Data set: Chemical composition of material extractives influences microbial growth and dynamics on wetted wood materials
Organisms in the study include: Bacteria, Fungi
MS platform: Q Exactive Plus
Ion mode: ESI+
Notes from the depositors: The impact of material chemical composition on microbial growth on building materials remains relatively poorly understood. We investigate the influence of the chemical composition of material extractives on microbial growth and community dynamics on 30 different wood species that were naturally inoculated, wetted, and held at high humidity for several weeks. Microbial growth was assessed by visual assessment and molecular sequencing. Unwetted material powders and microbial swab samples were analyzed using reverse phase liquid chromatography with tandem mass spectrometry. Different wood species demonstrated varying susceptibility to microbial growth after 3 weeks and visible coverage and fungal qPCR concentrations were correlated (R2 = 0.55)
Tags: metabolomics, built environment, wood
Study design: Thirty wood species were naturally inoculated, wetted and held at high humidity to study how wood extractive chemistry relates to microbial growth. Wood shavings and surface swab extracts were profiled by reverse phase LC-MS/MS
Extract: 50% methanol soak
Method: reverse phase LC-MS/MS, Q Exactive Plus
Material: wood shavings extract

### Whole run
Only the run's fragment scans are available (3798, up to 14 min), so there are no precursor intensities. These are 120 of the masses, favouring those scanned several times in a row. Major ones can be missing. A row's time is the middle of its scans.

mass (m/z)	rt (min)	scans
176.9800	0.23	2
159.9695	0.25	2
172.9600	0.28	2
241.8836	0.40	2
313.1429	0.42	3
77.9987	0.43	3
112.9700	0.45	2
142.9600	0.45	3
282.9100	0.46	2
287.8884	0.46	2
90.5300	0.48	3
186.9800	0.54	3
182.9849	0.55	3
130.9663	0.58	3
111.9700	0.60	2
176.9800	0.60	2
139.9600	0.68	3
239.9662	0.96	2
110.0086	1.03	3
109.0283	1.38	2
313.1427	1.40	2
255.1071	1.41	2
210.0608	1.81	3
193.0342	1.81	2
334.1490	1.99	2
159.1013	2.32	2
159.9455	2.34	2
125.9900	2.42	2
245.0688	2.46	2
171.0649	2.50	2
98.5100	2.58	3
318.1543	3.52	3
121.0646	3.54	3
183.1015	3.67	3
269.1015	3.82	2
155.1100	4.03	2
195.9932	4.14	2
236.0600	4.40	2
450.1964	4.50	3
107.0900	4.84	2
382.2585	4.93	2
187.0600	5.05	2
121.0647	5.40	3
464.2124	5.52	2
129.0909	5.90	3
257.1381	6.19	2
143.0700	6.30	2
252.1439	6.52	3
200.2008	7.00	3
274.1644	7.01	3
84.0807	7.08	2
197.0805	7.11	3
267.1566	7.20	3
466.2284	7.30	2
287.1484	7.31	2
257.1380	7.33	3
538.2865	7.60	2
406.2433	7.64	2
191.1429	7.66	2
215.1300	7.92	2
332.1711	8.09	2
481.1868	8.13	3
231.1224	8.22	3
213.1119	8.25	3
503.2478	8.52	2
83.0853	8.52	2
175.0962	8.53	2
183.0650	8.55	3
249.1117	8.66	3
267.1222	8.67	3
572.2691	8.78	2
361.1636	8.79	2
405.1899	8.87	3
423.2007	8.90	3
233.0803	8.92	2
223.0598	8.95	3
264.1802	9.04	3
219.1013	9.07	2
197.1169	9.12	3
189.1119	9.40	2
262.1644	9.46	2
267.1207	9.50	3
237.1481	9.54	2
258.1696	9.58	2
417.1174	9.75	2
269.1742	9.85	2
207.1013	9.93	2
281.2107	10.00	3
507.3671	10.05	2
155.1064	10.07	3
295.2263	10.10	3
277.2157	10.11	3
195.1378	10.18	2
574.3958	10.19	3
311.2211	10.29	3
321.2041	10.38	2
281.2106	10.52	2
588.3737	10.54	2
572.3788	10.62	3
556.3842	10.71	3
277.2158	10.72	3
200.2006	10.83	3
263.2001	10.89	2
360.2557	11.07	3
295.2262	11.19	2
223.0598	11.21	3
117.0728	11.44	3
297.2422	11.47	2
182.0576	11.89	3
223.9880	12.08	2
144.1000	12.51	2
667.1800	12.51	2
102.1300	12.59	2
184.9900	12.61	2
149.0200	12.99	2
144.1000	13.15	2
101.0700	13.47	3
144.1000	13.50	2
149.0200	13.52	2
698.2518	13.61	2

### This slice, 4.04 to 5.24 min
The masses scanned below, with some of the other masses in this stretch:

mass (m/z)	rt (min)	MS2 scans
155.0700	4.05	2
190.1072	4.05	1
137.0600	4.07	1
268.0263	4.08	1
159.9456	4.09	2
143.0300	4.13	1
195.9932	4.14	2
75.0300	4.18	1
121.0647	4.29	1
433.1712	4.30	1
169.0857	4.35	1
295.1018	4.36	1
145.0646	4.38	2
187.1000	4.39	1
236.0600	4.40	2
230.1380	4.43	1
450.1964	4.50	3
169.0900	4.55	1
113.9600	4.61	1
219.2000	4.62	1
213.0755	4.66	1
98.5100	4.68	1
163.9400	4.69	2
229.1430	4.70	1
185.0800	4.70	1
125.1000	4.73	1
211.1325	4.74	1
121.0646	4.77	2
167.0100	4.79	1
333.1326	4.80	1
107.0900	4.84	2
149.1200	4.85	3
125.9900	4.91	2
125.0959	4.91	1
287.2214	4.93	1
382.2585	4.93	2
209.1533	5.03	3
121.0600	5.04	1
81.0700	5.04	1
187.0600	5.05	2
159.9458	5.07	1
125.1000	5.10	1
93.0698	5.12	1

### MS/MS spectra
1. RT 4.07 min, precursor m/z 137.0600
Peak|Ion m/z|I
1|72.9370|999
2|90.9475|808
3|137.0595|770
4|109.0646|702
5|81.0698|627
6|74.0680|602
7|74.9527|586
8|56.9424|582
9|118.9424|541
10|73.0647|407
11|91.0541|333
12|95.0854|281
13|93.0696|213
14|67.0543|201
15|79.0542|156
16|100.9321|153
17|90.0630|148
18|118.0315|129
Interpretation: Losses from the precursor: CO to 109.0646, CO2 to 93.0696, CH2O2 to 91.0541. Tentative composition C8H9O2+. Much of the strong signal is not assigned to this ion.

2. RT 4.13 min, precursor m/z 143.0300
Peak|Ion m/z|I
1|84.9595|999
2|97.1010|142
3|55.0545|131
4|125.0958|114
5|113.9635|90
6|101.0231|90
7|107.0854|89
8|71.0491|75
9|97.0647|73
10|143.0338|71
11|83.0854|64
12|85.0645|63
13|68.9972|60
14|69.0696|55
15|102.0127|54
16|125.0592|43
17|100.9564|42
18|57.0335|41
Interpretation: Small ions: 71.0491 C4H7O+.

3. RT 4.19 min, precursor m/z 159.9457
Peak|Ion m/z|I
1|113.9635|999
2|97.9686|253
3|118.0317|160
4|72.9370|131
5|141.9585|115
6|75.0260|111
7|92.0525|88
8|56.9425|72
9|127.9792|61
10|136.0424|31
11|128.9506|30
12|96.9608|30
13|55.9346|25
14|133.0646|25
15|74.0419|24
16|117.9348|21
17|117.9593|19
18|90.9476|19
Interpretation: Reads as inorganic or metal-containing ion.

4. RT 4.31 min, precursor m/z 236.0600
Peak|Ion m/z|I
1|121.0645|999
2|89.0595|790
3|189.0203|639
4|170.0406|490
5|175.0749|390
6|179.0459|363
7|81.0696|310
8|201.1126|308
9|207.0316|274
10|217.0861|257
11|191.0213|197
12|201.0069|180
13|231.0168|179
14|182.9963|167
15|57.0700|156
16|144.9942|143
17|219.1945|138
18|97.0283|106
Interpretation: Small ions: 121.0645 C8H9O+, 97.0283 C5H5O2+, 89.0595 C4H9O2+, 81.0696 C6H9+, 57.0700 C4H9+. Possible markers: 89.0595 (polyethylene glycol unit).

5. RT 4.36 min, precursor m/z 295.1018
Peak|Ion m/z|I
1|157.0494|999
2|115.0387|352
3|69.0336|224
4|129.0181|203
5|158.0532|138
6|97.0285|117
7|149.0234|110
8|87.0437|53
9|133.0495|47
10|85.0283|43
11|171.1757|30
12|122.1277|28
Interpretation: Losses from the precursor: C6H12O6 to 115.0387. Tentative composition C11H19O9+.

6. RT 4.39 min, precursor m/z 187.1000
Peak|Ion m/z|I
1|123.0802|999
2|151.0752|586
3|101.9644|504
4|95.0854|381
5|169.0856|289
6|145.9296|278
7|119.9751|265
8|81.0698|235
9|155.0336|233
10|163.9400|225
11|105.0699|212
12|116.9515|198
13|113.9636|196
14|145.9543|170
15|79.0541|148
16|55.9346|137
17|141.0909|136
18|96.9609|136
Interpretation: Small ions: 95.0854 C7H11+, 81.0698 C6H9+, 79.0541 C6H7+.

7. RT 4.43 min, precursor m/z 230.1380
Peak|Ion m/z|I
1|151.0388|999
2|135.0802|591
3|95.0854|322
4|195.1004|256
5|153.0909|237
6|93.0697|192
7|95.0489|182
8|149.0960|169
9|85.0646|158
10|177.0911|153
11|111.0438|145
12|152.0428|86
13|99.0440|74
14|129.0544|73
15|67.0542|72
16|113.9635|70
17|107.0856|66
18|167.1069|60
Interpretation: Losses from the precursor: H2O + NH3 to 195.1004. Ion C11H20NO4+, likely [M+NH4]+ of C11H16O4; structure open.

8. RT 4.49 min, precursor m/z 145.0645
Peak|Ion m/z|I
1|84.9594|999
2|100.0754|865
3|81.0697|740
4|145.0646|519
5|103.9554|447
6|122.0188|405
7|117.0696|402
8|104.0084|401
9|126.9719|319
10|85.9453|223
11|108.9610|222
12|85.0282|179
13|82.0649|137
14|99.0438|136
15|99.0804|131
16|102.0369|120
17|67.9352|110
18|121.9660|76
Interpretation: Losses from the precursor: CO to 117.0696. Composition C10H9O+; not identified further. This ion alone may not settle the call. Much of the strong signal is not assigned to this ion.

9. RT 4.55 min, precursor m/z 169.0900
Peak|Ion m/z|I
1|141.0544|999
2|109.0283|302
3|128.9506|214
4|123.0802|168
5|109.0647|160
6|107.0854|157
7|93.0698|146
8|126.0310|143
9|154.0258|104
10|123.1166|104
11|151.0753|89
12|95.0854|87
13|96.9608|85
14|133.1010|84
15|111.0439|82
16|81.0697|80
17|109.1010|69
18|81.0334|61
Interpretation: Small ions: 123.1166 C9H15+, 109.1010 C8H13+, 107.0854 C8H11+, 95.0854 C7H11+, 93.0698 C7H9+.

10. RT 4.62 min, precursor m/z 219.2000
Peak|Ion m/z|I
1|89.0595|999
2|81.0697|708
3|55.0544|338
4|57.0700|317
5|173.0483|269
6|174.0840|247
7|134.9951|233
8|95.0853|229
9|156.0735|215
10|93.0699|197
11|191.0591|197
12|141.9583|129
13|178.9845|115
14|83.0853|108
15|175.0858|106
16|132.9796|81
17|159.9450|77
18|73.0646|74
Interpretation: No annotation.

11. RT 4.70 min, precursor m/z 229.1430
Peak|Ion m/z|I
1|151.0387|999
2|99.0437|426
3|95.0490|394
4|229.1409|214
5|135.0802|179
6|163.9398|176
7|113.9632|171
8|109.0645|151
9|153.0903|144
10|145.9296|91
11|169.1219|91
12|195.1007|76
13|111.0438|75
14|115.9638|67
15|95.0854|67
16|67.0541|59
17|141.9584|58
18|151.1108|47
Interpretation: Tentative composition C12H21O4+.

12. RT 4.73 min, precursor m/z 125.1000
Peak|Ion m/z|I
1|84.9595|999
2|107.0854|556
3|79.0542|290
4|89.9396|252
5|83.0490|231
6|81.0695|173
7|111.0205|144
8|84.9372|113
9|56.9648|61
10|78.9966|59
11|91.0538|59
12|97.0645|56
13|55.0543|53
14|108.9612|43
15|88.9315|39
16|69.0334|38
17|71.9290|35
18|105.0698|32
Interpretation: Not annotated.

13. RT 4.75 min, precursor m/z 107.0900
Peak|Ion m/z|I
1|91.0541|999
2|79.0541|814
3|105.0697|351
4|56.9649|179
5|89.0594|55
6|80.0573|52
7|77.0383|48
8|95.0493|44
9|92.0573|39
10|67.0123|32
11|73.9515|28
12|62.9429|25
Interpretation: No annotation.

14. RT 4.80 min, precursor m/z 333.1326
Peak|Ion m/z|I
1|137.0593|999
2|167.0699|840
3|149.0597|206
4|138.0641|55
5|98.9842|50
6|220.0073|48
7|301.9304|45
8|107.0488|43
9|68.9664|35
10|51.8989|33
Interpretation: Composition C18H21O6+; not identified further.

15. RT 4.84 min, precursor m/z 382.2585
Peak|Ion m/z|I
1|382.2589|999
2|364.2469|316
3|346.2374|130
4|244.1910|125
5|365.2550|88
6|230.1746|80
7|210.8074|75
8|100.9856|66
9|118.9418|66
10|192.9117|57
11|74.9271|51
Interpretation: Composition C21H36NO5+; not identified further.

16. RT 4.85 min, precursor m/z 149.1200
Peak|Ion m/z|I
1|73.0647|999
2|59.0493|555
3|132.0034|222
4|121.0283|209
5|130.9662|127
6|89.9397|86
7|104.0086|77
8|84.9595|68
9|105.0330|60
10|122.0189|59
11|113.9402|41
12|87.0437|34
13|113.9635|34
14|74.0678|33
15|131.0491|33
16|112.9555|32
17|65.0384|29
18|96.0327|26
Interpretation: Not annotated.

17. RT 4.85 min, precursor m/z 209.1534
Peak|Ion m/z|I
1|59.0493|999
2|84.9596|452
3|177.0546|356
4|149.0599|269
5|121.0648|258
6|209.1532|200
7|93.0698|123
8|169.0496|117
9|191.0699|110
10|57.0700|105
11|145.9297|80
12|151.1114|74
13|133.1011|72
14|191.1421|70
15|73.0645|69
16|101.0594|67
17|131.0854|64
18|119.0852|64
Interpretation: Composition C13H21O2+; not identified further.
Chance of each structure for C13H20O2 [M+H]+: CC(=O)C=CC12OC1(C)CCCC2(C)C, p=0.22; hydroxy-beta-ionone, CC(=O)C=CC1=C(C)CC(O)CC1(C)C, p=0.08; other, p=0.70

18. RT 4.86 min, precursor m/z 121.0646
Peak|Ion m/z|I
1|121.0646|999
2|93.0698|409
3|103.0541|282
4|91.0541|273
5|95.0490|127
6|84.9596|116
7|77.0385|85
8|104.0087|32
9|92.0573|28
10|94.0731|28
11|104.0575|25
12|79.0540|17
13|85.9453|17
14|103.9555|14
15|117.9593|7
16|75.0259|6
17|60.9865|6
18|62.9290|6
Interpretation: Composition C8H9O+; not identified further.

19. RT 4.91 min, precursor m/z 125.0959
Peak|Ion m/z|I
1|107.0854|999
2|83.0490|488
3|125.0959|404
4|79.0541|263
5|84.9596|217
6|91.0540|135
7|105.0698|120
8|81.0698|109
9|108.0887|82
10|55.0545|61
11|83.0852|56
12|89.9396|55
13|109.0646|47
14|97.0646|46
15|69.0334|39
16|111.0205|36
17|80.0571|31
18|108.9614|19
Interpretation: Composition C8H13O+; not identified further.

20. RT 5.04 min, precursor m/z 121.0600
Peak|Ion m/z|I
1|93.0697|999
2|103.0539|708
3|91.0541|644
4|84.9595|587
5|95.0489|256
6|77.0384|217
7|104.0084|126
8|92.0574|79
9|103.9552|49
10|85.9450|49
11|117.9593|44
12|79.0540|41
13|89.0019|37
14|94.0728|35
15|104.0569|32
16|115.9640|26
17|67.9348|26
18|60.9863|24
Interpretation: No annotation.

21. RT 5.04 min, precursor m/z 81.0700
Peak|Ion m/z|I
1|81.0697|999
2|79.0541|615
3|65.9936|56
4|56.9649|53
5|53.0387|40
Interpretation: Tentative composition C6H9+. Possibly formed in the source.

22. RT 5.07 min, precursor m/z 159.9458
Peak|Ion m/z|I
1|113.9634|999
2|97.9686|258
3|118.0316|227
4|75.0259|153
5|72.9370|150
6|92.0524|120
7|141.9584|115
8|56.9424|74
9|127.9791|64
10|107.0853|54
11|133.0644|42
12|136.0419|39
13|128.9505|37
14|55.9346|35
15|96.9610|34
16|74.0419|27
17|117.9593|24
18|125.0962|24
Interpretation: Reads as inorganic or metal-containing ion.

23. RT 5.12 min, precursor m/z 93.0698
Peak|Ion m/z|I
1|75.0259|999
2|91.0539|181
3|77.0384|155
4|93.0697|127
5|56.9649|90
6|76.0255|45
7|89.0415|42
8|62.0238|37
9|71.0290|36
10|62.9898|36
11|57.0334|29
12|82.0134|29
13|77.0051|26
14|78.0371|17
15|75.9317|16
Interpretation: Composition C7H9+; not identified further. Much of the strong signal is not assigned to this ion.

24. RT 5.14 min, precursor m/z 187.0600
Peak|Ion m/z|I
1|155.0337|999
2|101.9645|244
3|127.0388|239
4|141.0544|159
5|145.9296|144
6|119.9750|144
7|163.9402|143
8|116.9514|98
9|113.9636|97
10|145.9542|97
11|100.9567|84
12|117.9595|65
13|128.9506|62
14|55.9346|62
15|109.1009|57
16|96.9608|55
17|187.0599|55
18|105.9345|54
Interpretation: Ion C8H11O5+, likely [M+H]+ of C8H10O5; structure open.
Chance of each structure for C8H10O5 [M+H]+: methyl 2-(3-methoxy-5-oxo-2H-furan-2-yl)acetate, COC(=O)CC1OC(=O)C=C1OC, p=0.32; methyl 5-hydroxy-4,5-dimethyl-2-oxofuran-3-carboxylate, COC(=O)C1=C(C)C(C)(O)OC1=O, p=0.04; other, p=0.64

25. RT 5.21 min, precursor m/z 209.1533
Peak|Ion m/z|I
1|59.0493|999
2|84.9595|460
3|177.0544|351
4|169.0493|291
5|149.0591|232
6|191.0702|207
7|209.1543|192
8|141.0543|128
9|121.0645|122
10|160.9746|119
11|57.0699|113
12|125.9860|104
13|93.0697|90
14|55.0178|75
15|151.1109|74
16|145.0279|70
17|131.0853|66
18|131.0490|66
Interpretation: Composition C13H21O2+; not identified further. Much of the strong signal is not assigned to this ion.

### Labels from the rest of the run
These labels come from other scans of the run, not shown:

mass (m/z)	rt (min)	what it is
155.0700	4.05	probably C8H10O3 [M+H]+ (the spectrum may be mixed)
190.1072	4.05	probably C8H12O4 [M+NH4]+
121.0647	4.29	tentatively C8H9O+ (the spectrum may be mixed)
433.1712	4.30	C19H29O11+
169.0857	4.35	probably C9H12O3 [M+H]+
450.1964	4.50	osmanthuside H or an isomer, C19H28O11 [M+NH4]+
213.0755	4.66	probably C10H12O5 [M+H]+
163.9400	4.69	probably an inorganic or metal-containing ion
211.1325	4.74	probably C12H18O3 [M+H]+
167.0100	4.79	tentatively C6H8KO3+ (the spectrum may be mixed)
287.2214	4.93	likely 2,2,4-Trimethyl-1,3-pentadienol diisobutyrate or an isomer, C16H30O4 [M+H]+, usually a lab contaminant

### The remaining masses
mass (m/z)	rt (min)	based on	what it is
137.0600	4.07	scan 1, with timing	probably [M+H-H2O]+ of the molecule that gives 155.0700 (C8H10O3)
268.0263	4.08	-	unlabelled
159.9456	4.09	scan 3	probably an inorganic or metal-containing ion
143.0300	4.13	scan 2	unlabelled
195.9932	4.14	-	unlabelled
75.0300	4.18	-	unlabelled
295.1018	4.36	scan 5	tentatively C11H19O9+
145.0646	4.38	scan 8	probably C10H9O+ (the spectrum may be mixed)
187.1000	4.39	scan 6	unlabelled
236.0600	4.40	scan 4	unlabelled
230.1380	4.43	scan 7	probably C11H16O4 [M+NH4]+
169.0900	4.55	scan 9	unlabelled
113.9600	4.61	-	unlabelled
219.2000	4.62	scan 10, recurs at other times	unlabelled (perhaps background, or a peak's tail)
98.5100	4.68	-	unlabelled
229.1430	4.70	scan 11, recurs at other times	tentatively C12H21O4+ (perhaps background, or a peak's tail)
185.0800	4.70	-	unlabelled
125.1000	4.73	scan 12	unlabelled
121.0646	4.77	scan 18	C8H9O+
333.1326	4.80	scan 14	C18H21O6+
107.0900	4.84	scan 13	unlabelled
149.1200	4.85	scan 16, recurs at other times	unlabelled (perhaps background, or a peak's tail)
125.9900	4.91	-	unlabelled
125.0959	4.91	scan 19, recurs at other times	C8H13O+ (perhaps background, or a peak's tail)
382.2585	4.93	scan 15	C21H36NO5+
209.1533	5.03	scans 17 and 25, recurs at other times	C13H21O2+ (perhaps background, or a peak's tail)
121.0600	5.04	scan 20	unlabelled
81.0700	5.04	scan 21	tentatively C6H9+
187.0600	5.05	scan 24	probably C8H10O5 [M+H]+
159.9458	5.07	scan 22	probably an inorganic or metal-containing ion
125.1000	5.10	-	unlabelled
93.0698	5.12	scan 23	probably C7H9+ (the spectrum may be mixed)

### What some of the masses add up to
- At 4.05 min, 2 masses probably come from one molecule, C8H10O3: 155.0700 [M+H]+ and 137.0600 [M+H-H2O]+.